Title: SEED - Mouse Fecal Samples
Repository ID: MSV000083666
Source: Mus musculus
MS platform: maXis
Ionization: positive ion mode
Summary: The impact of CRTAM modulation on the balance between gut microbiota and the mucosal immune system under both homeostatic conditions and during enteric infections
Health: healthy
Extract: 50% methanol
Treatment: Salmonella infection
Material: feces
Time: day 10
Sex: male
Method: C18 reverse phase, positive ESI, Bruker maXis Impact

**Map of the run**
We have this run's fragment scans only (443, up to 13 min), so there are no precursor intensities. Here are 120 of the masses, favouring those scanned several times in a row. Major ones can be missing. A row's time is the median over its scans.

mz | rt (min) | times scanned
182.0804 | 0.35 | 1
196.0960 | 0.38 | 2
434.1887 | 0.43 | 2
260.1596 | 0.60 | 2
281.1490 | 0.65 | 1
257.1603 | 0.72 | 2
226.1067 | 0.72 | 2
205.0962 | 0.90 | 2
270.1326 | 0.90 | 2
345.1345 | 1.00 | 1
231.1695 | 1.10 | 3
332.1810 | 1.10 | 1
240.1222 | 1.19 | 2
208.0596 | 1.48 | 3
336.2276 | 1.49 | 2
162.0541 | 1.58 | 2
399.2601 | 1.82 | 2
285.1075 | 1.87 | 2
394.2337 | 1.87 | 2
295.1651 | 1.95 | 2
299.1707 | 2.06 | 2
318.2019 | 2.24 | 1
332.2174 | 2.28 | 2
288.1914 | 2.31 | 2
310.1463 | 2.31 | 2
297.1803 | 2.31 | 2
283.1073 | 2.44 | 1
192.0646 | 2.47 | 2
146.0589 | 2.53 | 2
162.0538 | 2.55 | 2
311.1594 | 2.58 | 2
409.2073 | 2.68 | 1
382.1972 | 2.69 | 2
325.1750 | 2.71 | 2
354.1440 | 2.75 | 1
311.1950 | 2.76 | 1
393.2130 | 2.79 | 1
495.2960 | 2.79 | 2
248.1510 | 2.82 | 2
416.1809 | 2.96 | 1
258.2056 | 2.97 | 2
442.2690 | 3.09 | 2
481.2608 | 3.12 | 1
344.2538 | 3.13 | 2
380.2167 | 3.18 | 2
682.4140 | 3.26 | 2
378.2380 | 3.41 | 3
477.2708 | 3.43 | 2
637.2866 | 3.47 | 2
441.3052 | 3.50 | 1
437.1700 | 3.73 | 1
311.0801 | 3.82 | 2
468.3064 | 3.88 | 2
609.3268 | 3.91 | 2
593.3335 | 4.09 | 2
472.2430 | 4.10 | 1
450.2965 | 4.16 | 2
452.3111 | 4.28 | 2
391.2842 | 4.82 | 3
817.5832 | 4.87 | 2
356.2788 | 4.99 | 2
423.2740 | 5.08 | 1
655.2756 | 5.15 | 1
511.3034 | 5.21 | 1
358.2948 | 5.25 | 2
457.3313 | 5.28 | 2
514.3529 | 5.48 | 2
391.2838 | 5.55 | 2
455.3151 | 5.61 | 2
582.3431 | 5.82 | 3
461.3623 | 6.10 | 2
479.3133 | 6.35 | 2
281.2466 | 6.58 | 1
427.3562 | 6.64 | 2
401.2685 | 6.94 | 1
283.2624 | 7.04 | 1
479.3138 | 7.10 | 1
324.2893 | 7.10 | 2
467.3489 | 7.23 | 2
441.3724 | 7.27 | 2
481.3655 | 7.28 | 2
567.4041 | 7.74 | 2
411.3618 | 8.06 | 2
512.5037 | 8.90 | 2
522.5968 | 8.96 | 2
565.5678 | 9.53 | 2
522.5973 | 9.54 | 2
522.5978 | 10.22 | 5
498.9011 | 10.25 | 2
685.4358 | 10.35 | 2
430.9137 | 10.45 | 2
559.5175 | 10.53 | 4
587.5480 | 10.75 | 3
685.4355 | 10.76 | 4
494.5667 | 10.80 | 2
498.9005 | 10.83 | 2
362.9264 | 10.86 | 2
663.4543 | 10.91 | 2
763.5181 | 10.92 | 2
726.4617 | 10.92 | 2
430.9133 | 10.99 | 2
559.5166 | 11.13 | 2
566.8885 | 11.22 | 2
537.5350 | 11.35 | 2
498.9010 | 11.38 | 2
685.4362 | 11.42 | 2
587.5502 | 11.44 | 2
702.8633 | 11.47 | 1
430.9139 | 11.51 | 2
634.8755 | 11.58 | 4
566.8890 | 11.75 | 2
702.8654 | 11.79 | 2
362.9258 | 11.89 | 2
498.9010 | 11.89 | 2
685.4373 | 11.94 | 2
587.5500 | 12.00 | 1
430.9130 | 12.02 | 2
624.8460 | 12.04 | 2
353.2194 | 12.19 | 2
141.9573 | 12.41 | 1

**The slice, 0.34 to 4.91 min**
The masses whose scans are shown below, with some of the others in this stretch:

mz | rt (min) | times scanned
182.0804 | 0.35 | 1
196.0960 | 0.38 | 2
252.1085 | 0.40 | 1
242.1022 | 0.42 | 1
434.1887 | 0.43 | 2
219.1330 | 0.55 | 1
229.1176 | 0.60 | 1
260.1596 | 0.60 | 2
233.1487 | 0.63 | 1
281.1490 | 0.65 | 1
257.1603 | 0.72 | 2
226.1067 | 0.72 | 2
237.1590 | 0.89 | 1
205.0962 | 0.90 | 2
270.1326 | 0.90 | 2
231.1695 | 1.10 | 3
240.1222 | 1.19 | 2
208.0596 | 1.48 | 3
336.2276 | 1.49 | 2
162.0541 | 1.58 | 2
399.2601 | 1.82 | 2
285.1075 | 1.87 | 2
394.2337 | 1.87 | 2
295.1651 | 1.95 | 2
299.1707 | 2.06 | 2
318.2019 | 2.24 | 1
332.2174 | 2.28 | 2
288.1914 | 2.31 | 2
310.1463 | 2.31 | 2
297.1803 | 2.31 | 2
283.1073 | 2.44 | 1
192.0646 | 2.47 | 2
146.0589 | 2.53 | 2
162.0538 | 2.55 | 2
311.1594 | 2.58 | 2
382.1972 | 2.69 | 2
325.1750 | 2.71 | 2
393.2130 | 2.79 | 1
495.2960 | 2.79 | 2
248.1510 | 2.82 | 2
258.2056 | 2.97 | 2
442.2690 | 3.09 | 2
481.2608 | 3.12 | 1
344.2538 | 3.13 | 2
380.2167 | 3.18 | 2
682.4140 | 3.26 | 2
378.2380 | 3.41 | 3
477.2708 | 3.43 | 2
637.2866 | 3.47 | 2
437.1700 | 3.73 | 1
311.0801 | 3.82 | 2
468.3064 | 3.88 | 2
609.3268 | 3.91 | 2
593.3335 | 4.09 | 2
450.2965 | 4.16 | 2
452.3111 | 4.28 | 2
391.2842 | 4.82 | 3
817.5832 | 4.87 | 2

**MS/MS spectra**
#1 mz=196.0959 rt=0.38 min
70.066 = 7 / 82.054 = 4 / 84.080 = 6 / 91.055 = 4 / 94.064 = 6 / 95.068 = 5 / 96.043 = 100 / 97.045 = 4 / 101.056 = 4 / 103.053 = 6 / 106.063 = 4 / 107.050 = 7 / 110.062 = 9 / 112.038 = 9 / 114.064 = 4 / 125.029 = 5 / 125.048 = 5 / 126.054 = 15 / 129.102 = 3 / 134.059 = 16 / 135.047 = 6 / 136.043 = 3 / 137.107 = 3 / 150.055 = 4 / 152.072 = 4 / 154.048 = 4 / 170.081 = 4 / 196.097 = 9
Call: Ion formula C10H14NO3+; adduct and structure open.
Fragment ions: m/z 84.080 C5H10N+; m/z 91.055 C7H7+; m/z 94.064 C6H8N+; m/z 96.043 C5H6NO+; m/z 103.053 C8H7+ (C2H7NO3 lost); m/z 112.038 C5H6NO2+ (C5H8O lost); m/z 126.054 C6H8NO2+ (C4H6O lost); m/z 134.059 C8H8NO+ (C2H6O2 lost); m/z 196.097 precursor

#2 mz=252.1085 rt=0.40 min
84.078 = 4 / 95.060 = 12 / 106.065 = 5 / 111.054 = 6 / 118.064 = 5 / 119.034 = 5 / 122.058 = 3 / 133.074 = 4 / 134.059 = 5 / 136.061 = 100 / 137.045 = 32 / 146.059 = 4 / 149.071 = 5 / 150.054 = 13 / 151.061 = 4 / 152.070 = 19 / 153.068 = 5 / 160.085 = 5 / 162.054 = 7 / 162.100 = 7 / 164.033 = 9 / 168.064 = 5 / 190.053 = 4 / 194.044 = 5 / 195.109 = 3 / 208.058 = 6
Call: Ion C10H14N5O3+, likely [M+H]+ of C10H13N5O3; structure open.
Candidates for C10H13N5O3 [M+H]+, with the chance of each: Deoxyadenosine, Nc1ncnc2c1ncn2C1CC(O)C(CO)O1, p=20%; cordycepin, Nc1ncnc2c1ncn2C1OC(CO)CC1O, p=12%; 5'-deoxyadenosine, CC1OC(n2cnc3c(N)ncnc32)C(O)C1O, p=11%; something else, p=57%
Fragment ions: m/z 95.060 C5H7N2+; m/z 106.065 C7H8N+; m/z 111.054 C5H7N2O+; m/z 118.064 C8H8N+; m/z 119.034 C5H3N4+; m/z 133.074 C8H9N2+; m/z 134.059 C8H8NO+; m/z 136.061 C5H6N5+; m/z 137.045 C5H5N4O+; m/z 149.071 C8H9N2O+; m/z 150.054 C8H8NO2+; m/z 151.061 C6H7N4O+; m/z 152.070 C8H10NO2+; m/z 160.085 C9H10N3+ (CH4N2O3 lost); m/z 164.033 C8H6NO3+ (C2H8N4 lost); m/z 168.064 C8H10NO3+ (C2H4N4 lost)

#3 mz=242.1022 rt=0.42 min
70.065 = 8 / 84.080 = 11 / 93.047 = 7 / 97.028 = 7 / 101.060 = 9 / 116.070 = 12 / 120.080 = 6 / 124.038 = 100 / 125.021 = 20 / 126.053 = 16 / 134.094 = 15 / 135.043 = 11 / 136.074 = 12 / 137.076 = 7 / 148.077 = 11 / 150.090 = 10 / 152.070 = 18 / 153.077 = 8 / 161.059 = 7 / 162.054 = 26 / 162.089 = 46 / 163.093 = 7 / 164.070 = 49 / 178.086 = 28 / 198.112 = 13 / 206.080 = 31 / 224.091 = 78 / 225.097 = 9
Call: Ion C11H16NO5+, likely [M+H]+ of C11H15NO5; structure open.
Candidates for C11H15NO5 [M+H]+, with the chance of each: CC(C)C(NC(=O)c1ccc(CO)o1)C(=O)O (in silico), p=6%; O=C(O)CCCCNC=C1C(=O)CCOC1=O (in silico), p=5%; O=C(O)CCCC(NCc1ccco1)C(=O)O, p=4%; something else, p=85%
Fragment ions: m/z 70.065 C4H8N+; m/z 84.080 C5H10N+; m/z 97.028 C5H5O2+; m/z 101.060 C5H9O2+; m/z 116.070 C5H10NO2+; m/z 120.080 C8H10N+; m/z 124.038 C6H6NO2+; m/z 125.021 C6H5O3+; m/z 126.053 C6H8NO2+; m/z 135.043 C8H7O2+; m/z 136.074 C8H10NO+; m/z 150.090 C9H12NO+ (C2H4O4 lost); m/z 152.070 C8H10NO2+ (C3H6O3 lost); m/z 161.059 C10H9O2+; m/z 162.054 C9H8NO2+; m/z 162.089 C10H12NO+ (CH4O4 lost); m/z 164.070 C9H10NO2+ (C2H6O3 lost); m/z 178.086 C10H12NO2+ (CH2O2 + H2O lost); m/z 198.112 C10H16NO3+ (CO2 lost); m/z 206.080 C11H12NO3+ (2 H2O lost); m/z 224.091 C11H14NO4+ (H2O lost)

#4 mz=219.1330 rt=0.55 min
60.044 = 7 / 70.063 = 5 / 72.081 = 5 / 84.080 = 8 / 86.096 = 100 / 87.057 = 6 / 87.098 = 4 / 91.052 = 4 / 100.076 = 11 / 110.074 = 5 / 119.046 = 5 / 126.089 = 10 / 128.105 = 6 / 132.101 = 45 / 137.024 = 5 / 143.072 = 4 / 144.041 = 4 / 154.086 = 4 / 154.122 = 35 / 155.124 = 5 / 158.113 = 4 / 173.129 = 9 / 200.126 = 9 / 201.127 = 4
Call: Ion C9H19N2O4+, likely [M+H]+ of C9H18N2O4; structure open. Likely class: Carboxylic acids and derivatives.
Fragment ions: m/z 60.044 C2H6NO+; m/z 72.081 C4H10N+; m/z 84.080 C5H10N+; m/z 86.096 C5H12N+; m/z 100.076 C5H10NO+; m/z 126.089 C7H12NO+ (C2H7NO3 lost); m/z 128.105 C7H14NO+ (C2H5NO3 lost); m/z 132.101 C6H14NO2+ (C3H5NO2 lost)

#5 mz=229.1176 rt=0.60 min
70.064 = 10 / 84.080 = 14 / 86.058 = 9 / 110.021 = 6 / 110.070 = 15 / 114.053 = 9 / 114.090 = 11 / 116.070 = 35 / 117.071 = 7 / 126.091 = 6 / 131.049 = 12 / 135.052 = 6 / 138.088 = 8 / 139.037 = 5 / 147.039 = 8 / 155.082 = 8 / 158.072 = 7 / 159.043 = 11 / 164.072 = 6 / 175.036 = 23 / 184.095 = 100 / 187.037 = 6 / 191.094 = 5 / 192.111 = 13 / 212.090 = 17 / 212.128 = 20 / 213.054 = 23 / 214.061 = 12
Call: Ion C10H17N2O4+, likely [M+H]+ of C10H16N2O4; structure open. Likely class: Carboxylic acids and derivatives.
Candidates for C10H16N2O4 [M+H]+, with the chance of each: NC(=O)CCCC(=O)N1CCCC1C(=O)O (in silico), p=22%; CC(CC(N)=O)C(=O)N1CCCC1C(=O)O, p=4%; something else, p=74%
Fragment ions: m/z 70.064 C4H8N+; m/z 84.080 C5H10N+; m/z 114.053 C5H8NO2+; m/z 114.090 C6H12NO+; m/z 116.070 C5H10NO2+; m/z 126.091 C7H12NO+; m/z 131.049 C9H7O+; m/z 139.037 C7H7O3+ (C3H10N2O lost); m/z 147.039 C4H7N2O4+ (C6H10 lost); m/z 155.082 C7H11N2O2+ (C3H6O2 lost); m/z 184.095 C9H14NO3+ (CH3NO lost); m/z 212.090 C10H14NO4+ (NH3 lost)

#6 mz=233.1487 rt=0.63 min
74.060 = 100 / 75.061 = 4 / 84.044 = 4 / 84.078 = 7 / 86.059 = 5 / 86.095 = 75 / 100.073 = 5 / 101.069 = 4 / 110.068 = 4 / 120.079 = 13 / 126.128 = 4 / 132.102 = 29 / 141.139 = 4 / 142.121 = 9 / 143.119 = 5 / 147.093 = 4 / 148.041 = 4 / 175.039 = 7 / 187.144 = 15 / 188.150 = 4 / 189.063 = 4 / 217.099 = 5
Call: C10H20N2O4, [M+H]+: Threonylleucine or an isomer (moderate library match). CC(C)CC(NC(=O)C(N)C(C)O)C(=O)O Could also be Thr-Ile (CCC(C)C(NC(=O)C(N)C(C)O)C(=O)O). Class: Organic acids and derivatives / Carboxylic acids and derivatives.
Fragment ions: m/z 74.060 C3H8NO+; m/z 84.044 C4H6NO+; m/z 86.095 C5H12N+; m/z 101.069 C4H9N2O+; m/z 132.102 C6H14NO2+; m/z 142.121 C8H16NO+ (C2H5NO3 lost); m/z 187.144 C9H19N2O2+ (CH2O2 lost)

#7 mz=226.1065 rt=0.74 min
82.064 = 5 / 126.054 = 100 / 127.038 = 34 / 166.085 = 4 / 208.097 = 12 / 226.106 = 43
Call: Ion C11H16NO4+, likely [M+H]+ of C11H15NO4; structure open.
Candidates for C11H15NO4 [M+H]+, with the chance of each: 5-(3-hydroxy-2-methyl-4-oxo-1-pyridinyl)pentanoic acid, Cc1c(O)c(=O)ccn1CCCCC(=O)O, p=22%; something else, p=78%
Fragment ions: m/z 82.064 C5H8N+; m/z 126.054 C6H8NO2+; m/z 127.038 C6H7O3+ (C5H9NO lost); m/z 208.097 C11H14NO3+ (H2O lost); m/z 226.106 precursor

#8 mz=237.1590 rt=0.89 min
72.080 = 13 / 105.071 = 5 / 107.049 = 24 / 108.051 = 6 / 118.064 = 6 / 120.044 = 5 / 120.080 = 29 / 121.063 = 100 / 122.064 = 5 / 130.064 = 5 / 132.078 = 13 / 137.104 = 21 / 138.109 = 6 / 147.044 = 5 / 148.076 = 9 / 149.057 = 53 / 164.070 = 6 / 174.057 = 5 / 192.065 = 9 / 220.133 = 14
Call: Ion C13H21N2O2+, likely [M+H]+ of C13H20N2O2; structure open. Likely class: Benzene and substituted derivatives.
Candidates for C13H20N2O2 [M+H]+, with the chance of each: NCCCCNC(=O)CCc1cccc(O)c1 (in silico), p=17%; N-(4-aminobutyl)-3-(2-hydroxyphenyl)propanamide, NCCCCNC(=O)CCc1ccccc1O, p=5%; something else, p=78%
Fragment ions: m/z 72.080 C4H10N+; m/z 107.049 C7H7O+; m/z 118.064 C8H8N+; m/z 120.044 C7H6NO+; m/z 120.080 C8H10N+; m/z 121.063 C8H9O+; m/z 130.064 C9H8N+; m/z 164.070 C9H10NO2+ (C4H11N lost); m/z 220.133 C13H18NO2+ (NH3 lost)

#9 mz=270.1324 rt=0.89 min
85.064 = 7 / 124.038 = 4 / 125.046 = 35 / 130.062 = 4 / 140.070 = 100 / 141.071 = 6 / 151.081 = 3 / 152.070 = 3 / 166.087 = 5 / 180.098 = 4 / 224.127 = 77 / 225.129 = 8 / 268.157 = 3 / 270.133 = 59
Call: Best ion formula, uncertain: C13H20NO5+.
Fragment ions: m/z 85.064 C5H9O+; m/z 140.070 C7H10NO2+; m/z 224.127 C12H18NO3+ (CH2O2 lost); m/z 270.133 precursor

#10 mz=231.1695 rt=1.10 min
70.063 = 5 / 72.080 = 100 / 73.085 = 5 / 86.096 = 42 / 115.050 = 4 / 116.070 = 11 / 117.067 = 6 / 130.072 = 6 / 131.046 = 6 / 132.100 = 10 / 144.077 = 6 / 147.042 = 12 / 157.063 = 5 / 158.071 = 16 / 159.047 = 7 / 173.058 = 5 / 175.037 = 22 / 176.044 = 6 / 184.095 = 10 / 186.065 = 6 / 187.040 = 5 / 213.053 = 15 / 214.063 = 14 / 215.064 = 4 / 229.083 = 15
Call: Ion C11H23N2O3+, likely [M+H]+ of C11H22N2O3; structure open. Likely class: Carboxylic acids and derivatives.
Fragment ions: m/z 72.080 C4H10N+; m/z 86.096 C5H12N+; m/z 115.050 C4H7N2O2+; m/z 116.070 C5H10NO2+

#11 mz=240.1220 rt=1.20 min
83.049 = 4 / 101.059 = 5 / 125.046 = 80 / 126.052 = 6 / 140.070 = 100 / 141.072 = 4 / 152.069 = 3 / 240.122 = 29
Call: Ion C12H18NO4+, likely [M+H]+ of C12H17NO4; structure open.
Fragment ions: m/z 101.059 C5H9O2+; m/z 140.070 C7H10NO2+; m/z 240.122 precursor

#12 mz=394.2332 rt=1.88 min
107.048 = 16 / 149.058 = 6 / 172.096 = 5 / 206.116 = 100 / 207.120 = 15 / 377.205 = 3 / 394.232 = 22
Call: Ion C20H32N3O5+, likely [M+H]+ of C20H31N3O5; structure open.
Candidates for C20H31N3O5 [M+H]+, with the chance of each: O=C(O)CCC(=O)NCCCCNCCCNC(=O)CCc1ccc(O)cc1 (in silico), p=23%; something else, p=77%
Fragment ions: m/z 107.048 C7H7O+; m/z 149.058 C9H9O2+; m/z 172.096 C8H14NO3+; m/z 206.116 C12H16NO2+; m/z 394.232 precursor

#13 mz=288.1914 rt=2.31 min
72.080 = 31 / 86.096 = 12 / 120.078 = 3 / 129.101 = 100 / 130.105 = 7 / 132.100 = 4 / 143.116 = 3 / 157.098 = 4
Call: Ion C13H26N3O4+, likely [M+H]+ of C13H25N3O4; structure open. Likely class: Carboxylic acids and derivatives.
Candidates for C13H25N3O4 [M+H]+, with the chance of each: Gly-Val-Leu, CC(C)CC(NC(=O)C(NC(=O)CN)C(C)C)C(=O)O, p=32%; Gly-Val-Ile, CCC(C)C(NC(=O)C(NC(=O)CN)C(C)C)C(=O)O, p=7%; something else, p=61%
Fragment ions: m/z 72.080 C4H10N+; m/z 86.096 C5H12N+; m/z 129.101 C6H13N2O+

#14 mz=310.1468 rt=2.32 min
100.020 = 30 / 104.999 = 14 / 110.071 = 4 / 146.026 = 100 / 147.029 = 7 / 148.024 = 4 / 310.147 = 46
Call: Best ion formula, uncertain: C16H24NO3S+.
Candidates for C16H23NO3S [M+H]+, with the chance of each: CCC(C)(C)c1ccc(OCC2NC(C(=O)O)CS2)cc1, p=10%; Cc1ccc(C(C)(C)C)c(OCC2NC(C(=O)O)CS2)c1, p=8%; something else, p=82%
Fragment ions: m/z 100.020 C4H6NS+; m/z 104.999 C3H5O2S+; m/z 146.026 C5H8NO2S+; m/z 310.147 precursor

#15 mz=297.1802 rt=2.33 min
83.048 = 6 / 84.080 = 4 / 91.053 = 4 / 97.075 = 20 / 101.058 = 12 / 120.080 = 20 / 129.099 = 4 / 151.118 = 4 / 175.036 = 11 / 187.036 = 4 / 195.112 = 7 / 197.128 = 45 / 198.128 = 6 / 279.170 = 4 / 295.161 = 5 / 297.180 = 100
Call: Ion formula C15H25N2O4+; adduct and structure open.
Fragment ions: m/z 83.048 C5H7O+; m/z 84.080 C5H10N+; m/z 91.053 C7H7+; m/z 97.075 C5H9N2+; m/z 101.058 C5H9O2+; m/z 120.080 C8H10N+; m/z 195.112 C10H15N2O2+; m/z 197.128 C10H17N2O2+; m/z 198.128 C14H16N+; m/z 279.170 C15H23N2O3+ (H2O lost); m/z 297.180 precursor

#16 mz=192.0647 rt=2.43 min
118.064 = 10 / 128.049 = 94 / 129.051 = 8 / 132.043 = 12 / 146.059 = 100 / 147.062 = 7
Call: Putatively (2-oxo-2,3-dihydro-1H-indol-3-yl)acetic acid (C10H9NO3, [M+H]+): c12ccccc1C(CC(=O)O)C(O)=N2 Could also be 2-oxo-1,2,3,4-tetrahydroquinoline-4-carboxylic acid (O=C1CC(C(=O)O)c2ccccc2N1). Class: Organoheterocyclic compounds / Indoles and derivatives.
Fragment ions: m/z 118.064 C8H8N+ (C2H2O3 lost); m/z 128.049 C9H6N+ (CH2O2 + H2O lost); m/z 132.043 C8H6NO+ (C2H4O2 lost); m/z 146.059 C9H8NO+ (CH2O2 lost)

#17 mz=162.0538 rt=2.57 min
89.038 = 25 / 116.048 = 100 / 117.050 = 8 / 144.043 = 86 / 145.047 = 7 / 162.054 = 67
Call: Ion C9H8NO2+, likely [M+H]+ of C9H7NO2; structure open.
Candidates for C9H7NO2 [M+H]+, with the chance of each: 2,4-Quinolinediol, Oc1cc(O)c2ccccc2n1, p=21%; 2,8-Quinolinediol, O=c1ccc2cccc(O)c2[nH]1, p=6%; quinoline-2,6-diol, Oc1ccc2nc(O)ccc2c1, p=4%; 7-hydroxy-1H-quinolin-2-one, O=c1ccc2ccc(O)cc2[nH]1, p=4%; something else, p=65%
Fragment ions: m/z 89.038 C7H5+ (C2H3NO2 lost); m/z 116.048 C8H6N+ (CH2O2 lost); m/z 144.043 C9H6NO+ (H2O lost); m/z 162.054 precursor

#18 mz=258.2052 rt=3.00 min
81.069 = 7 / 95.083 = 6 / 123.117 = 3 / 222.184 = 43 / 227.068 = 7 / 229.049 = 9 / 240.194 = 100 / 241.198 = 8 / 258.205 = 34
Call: Ion C14H28NO3+, likely [M+H]+ of C14H27NO3; structure open.
Candidates for C14H27NO3 [M+H]+, with the chance of each: CC1NC(CCCCCCCC(=O)O)CCC1O, p=21%; something else, p=79%
Fragment ions: m/z 81.069 C6H9+; m/z 222.184 C14H24NO+ (2 H2O lost); m/z 240.194 C14H26NO2+ (H2O lost); m/z 258.205 precursor

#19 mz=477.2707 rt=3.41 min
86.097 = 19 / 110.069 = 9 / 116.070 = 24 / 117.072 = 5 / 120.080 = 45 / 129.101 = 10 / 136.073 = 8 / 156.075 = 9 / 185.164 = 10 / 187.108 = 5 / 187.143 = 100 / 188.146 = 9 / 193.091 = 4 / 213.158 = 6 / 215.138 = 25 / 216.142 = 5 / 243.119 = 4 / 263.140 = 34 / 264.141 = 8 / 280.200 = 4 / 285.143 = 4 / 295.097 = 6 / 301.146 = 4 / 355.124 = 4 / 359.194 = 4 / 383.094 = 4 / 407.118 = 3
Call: Ion C24H37N4O6+, likely [M+H]+ of C24H36N4O6; structure open. Likely class: Polypeptides.
Candidates for C24H36N4O6 [M+H]+, with the chance of each: CCC(C)C(NC(=O)C(N)C(C)O)C(=O)NC(Cc1ccccc1)C(=O)N1CCCC1C(=O)O (in silico), p=13%; CC(C)CC(NC(=O)C(N)C(C)O)C(=O)NC(Cc1ccccc1)C(=O)N1CCCC1C(=O)O (in silico), p=8%; something else, p=79%
Fragment ions: m/z 86.097 C5H12N+; m/z 110.069 C5H8N3+; m/z 116.070 C5H10NO2+; m/z 120.080 C8H10N+; m/z 129.101 C6H13N2O+; m/z 156.075 C6H10N3O2+; m/z 185.164 C10H21N2O+; m/z 187.143 C9H19N2O2+; m/z 193.091 C5H13N4O4+; m/z 213.158 C11H21N2O2+; m/z 215.138 C10H19N2O3+

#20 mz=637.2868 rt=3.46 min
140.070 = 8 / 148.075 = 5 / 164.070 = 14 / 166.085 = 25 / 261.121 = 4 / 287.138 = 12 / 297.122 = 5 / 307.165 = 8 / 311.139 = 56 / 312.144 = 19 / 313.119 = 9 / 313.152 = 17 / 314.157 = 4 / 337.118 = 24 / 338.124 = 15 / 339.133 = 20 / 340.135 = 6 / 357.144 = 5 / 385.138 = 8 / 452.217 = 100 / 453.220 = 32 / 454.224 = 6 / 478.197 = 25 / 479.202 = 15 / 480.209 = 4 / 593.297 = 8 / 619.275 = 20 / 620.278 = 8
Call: Ion C33H41N4O9+, likely [M+H]+ of C33H40N4O9; structure open.
Candidates for C33H40N4O9 [M+H]+, with the chance of each: CC1=C(CCC(=O)O)C(=Cc2[nH]c(CC3NC(=O)C(C(O)CO)=C3C)c(C)c2CCC(=O)O)N=C1C=C1NC(=O)C(C)=C1CCO (in silico), p=6%; Cc1c(C=O)[nH]c(Cc2[nH]c3c(c2C)C(=O)C(C(=O)O)C3c2[nH]c(CC3NC(=O)C(CO)C3C)c(C)c2CCC(=O)O)c1CCO (in silico), p=4%; something else, p=90%
Fragment ions: m/z 140.070 C7H10NO2+; m/z 148.075 C9H10NO+; m/z 164.070 C9H10NO2+; m/z 166.085 C9H12NO2+; m/z 287.138 C16H19N2O3+; m/z 297.122 C17H17N2O3+; m/z 313.119 C22H17O2+; m/z 313.152 C18H21N2O3+; m/z 480.209 C26H30N3O6+; m/z 593.297 C32H41N4O7+ (CO2 lost); m/z 619.275 C33H39N4O8+ (H2O lost)

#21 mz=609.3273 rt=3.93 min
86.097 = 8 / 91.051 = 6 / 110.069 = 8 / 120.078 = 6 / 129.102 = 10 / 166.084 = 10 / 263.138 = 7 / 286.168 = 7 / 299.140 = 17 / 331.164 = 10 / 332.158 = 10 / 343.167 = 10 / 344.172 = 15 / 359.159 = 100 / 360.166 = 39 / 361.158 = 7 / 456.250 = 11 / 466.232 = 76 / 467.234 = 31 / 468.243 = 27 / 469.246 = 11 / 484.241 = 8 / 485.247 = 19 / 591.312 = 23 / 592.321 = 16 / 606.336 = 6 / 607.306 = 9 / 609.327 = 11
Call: Ion C33H45N4O7+, likely [M+H]+ of C33H44N4O7; structure open. Likely class: Tetrapyrroles and derivatives.
Fragment ions: m/z 86.097 C5H12N+; m/z 129.102 C6H13N2O+; m/z 166.084 C9H12NO2+; m/z 263.138 C14H19N2O3+; m/z 299.140 C22H19O+; m/z 332.158 C17H22N3O4+; m/z 343.167 C24H23O2+; m/z 344.172 C22H22N3O+; m/z 360.166 C22H22N3O2+; m/z 456.250 C30H34NO3+; m/z 468.243 C26H34N3O5+; m/z 485.247 C28H37O7+; m/z 591.312 C33H43N4O6+ (H2O lost); m/z 609.327 precursor

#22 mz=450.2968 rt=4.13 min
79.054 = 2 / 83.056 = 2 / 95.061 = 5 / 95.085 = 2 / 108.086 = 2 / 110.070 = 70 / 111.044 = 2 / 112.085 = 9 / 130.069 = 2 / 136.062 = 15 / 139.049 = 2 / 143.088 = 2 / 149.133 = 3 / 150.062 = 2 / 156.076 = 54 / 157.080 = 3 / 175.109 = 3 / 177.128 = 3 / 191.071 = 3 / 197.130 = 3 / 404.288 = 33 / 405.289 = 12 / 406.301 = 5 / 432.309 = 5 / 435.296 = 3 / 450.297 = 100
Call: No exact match. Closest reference: *NC(Cc1ncc[nH]1)C(=O)O with * = one 18:2 acyl chain ([M+H]+ 418.3064), shifted by +31.9898 (+O2). So [M+H]+ of C24H39N3O5. The formula is firmer than the structure.
Fragment ions: m/z 95.061 C5H7N2+; m/z 110.070 C5H8N3+; m/z 156.076 C6H10N3O2+; m/z 404.288 C23H38N3O3+ (CH2O2 lost); m/z 450.297 precursor

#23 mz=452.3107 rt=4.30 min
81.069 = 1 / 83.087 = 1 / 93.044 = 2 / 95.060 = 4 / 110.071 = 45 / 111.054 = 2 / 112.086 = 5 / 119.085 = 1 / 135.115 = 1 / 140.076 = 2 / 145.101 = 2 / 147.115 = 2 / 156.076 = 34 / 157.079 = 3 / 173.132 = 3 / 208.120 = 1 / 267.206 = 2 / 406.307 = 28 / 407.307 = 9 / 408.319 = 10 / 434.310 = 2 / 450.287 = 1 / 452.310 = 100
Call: Ion C24H42N3O5+, likely [M+H]+ of C24H41N3O5; structure open. Likely class: Carboxylic acids and derivatives.
Candidates for C24H41N3O5 [M+H]+, with the chance of each: O=C(O)CCCCCCCCCCCCCCCCC(=O)NC(Cc1cnc[nH]1)C(=O)O (in silico), p=12%; O=C(CCCCCCCC1OC1CCCCCCCCO)NC(Cc1cnc[nH]1)C(=O)O (in silico), p=4%; something else, p=84%
Fragment ions: m/z 95.060 C5H7N2+; m/z 110.071 C5H8N3+; m/z 111.054 C5H7N2O+; m/z 112.086 C5H10N3+; m/z 147.115 C11H15+; m/z 156.076 C6H10N3O2+; m/z 173.132 C13H17+; m/z 408.319 C23H42N3O3+ (CO2 lost); m/z 452.310 precursor

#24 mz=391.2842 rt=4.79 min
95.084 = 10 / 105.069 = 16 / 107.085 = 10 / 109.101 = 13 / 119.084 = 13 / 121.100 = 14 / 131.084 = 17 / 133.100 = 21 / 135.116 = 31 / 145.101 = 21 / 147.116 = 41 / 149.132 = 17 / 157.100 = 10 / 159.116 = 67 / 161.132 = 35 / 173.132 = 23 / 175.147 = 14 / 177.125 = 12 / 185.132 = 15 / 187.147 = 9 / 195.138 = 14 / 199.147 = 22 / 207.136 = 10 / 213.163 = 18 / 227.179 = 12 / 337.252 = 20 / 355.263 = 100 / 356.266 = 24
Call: Ion C24H39O4+, likely [M+H]+ of C24H38O4; structure open. Likely class: Steroids and steroid derivatives.
Candidates, with the chance of each: CC(CCC(=O)O)C1CCC2C3CC(=O)C4CC(O)CCC4(C)C3CCC12C as [M+H]+, p=16%; 3beta,7beta-Dihydroxychol-5-en-24-oic Acid, CC(CCC(=O)O)C1CCC2C3C(O)C=C4CC(O)CCC4(C)C3CCC12C as [M+H]+, p=6%; Muricholic acid, CC(CCC(=O)O)C1CCC2C3C(O)C(O)C4CC(O)CCC4(C)C3CCC12C as [M+H-H2O]+, p=4%; 12alpha-hydroxy-3-oxo-5beta-cholan-24-oate, CC(CCC(=O)O)C1CCC2C3CCC4CC(=O)CCC4(C)C3CC(O)C12C as [M+H]+, p=4%; something else, p=70%
Fragment ions: m/z 95.084 C7H11+; m/z 105.069 C8H9+; m/z 107.085 C8H11+; m/z 109.101 C8H13+; m/z 119.084 C9H11+; m/z 121.100 C9H13+; m/z 131.084 C10H11+; m/z 133.100 C10H13+; m/z 135.116 C10H15+; m/z 145.101 C11H13+; m/z 147.116 C11H15+; m/z 149.132 C11H17+; m/z 157.100 C12H13+; m/z 159.116 C12H15+; m/z 161.132 C12H17+; m/z 173.132 C13H17+; m/z 175.147 C13H19+; m/z 177.125 C12H17O+; m/z 185.132 C14H17+; m/z 187.147 C14H19+; m/z 195.138 C12H19O2+; m/z 199.147 C15H19+; m/z 207.136 C13H19O2+; m/z 213.163 C16H21+; m/z 227.179 C17H23+; m/z 337.252 C24H33O+ (3 H2O lost); m/z 355.263 C24H35O2+ (2 H2O lost)

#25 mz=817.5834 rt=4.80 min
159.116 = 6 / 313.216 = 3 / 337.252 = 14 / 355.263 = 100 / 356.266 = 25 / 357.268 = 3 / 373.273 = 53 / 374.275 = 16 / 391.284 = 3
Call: Ion formula C48H81O10+; adduct and structure open. Likely class: Steroids and steroid derivatives.
Fragment ions: m/z 159.116 C12H15+; m/z 337.252 C24H33O+; m/z 355.263 C24H35O2+; m/z 373.273 C24H37O3+

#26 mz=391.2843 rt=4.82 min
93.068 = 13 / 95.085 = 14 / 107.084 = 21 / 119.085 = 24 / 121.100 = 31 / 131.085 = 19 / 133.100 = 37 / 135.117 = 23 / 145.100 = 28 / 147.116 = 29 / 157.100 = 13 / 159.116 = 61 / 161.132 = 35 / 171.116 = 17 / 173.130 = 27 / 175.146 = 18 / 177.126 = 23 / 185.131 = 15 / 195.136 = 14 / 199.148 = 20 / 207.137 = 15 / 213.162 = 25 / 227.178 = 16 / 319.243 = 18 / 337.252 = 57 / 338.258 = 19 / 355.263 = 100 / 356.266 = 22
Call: Ion C24H39O4+, likely [M+H]+ of C24H38O4; structure open. Likely class: Steroids and steroid derivatives.
Candidates, with the chance of each: CC(CCC(=O)O)C1CCC2C3CC(=O)C4CC(O)CCC4(C)C3CCC12C as [M+H]+, p=16%; 3beta,7beta-Dihydroxychol-5-en-24-oic Acid, CC(CCC(=O)O)C1CCC2C3C(O)C=C4CC(O)CCC4(C)C3CCC12C as [M+H]+, p=6%; Muricholic acid, CC(CCC(=O)O)C1CCC2C3C(O)C(O)C4CC(O)CCC4(C)C3CCC12C as [M+H-H2O]+, p=4%; 12alpha-hydroxy-3-oxo-5beta-cholan-24-oate, CC(CCC(=O)O)C1CCC2C3CCC4CC(=O)CCC4(C)C3CC(O)C12C as [M+H]+, p=4%; something else, p=70%
Fragment ions: m/z 93.068 C7H9+; m/z 95.085 C7H11+; m/z 107.084 C8H11+; m/z 119.085 C9H11+; m/z 121.100 C9H13+; m/z 131.085 C10H11+; m/z 133.100 C10H13+; m/z 135.117 C10H15+; m/z 145.100 C11H13+; m/z 147.116 C11H15+; m/z 157.100 C12H13+; m/z 159.116 C12H15+; m/z 161.132 C12H17+; m/z 171.116 C13H15+; m/z 173.130 C13H17+; m/z 175.146 C13H19+; m/z 177.126 C12H17O+; m/z 185.131 C14H17+; m/z 195.136 C12H19O2+; m/z 199.148 C15H19+; m/z 207.137 C13H19O2+; m/z 213.162 C16H21+; m/z 227.178 C17H23+; m/z 337.252 C24H33O+ (3 H2O lost); m/z 355.263 C24H35O2+ (2 H2O lost)

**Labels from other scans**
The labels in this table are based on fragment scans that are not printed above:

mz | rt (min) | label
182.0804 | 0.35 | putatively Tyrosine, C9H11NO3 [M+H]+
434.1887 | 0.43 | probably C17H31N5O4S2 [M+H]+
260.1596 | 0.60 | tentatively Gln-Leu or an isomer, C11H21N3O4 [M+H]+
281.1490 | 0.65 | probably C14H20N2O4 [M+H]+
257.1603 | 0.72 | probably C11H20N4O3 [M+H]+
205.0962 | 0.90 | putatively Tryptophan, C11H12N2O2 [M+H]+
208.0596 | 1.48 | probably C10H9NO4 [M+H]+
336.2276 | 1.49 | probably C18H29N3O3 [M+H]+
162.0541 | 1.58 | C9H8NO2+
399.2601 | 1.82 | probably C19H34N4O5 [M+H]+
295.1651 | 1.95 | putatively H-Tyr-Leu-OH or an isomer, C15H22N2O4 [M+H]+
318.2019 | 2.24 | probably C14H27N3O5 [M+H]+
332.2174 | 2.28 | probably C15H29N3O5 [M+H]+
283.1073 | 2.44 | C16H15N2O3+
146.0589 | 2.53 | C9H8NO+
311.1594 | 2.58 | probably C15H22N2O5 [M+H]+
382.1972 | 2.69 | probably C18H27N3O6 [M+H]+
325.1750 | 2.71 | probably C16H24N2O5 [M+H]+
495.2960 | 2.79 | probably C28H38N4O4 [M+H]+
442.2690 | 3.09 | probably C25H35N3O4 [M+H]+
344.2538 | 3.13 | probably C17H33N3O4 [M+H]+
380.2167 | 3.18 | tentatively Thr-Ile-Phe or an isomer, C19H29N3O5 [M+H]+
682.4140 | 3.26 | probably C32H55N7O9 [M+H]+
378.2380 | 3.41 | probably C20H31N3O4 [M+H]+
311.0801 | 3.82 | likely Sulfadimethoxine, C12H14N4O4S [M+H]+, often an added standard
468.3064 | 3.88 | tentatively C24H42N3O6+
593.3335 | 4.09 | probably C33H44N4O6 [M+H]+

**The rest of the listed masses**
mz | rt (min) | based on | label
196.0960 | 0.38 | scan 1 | C10H14NO3+
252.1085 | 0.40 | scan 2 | probably C10H13N5O3 [M+H]+
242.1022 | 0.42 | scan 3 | probably C11H15NO5 [M+H]+
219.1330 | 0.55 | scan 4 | probably C9H18N2O4 [M+H]+
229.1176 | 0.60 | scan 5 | probably C10H16N2O4 [M+H]+
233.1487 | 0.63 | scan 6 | tentatively Threonylleucine or an isomer, C10H20N2O4 [M+H]+
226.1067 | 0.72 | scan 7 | probably C11H15NO4 [M+H]+
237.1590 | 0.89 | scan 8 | probably C13H20N2O2 [M+H]+
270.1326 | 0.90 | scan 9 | tentatively C13H20NO5+
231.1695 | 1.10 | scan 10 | probably C11H22N2O3 [M+H]+
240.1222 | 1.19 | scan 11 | probably C12H17NO4 [M+H]+
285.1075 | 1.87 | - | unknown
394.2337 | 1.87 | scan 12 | probably C20H31N3O5 [M+H]+
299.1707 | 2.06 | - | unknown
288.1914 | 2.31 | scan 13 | probably C13H25N3O4 [M+H]+
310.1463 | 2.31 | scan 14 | tentatively C16H24NO3S+
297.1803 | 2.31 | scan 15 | C15H25N2O4+
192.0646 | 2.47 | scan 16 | putatively (2-oxo-2,3-dihydro-1H-indol-3-yl)acetic acid or an isomer, C10H9NO3 [M+H]+
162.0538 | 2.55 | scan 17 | probably C9H7NO2 [M+H]+
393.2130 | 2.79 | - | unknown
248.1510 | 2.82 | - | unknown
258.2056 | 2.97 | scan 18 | probably C14H27NO3 [M+H]+
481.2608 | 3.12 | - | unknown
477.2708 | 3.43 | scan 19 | probably C24H36N4O6 [M+H]+
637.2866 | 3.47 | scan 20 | probably C33H40N4O9 [M+H]+
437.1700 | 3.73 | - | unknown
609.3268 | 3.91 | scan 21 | probably C33H44N4O7 [M+H]+
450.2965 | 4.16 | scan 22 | probably C24H39N3O5 [M+H]+
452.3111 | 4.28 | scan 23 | probably C24H41N3O5 [M+H]+
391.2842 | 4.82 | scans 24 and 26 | probably C24H38O4 [M+H]+
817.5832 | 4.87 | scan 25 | C48H81O10+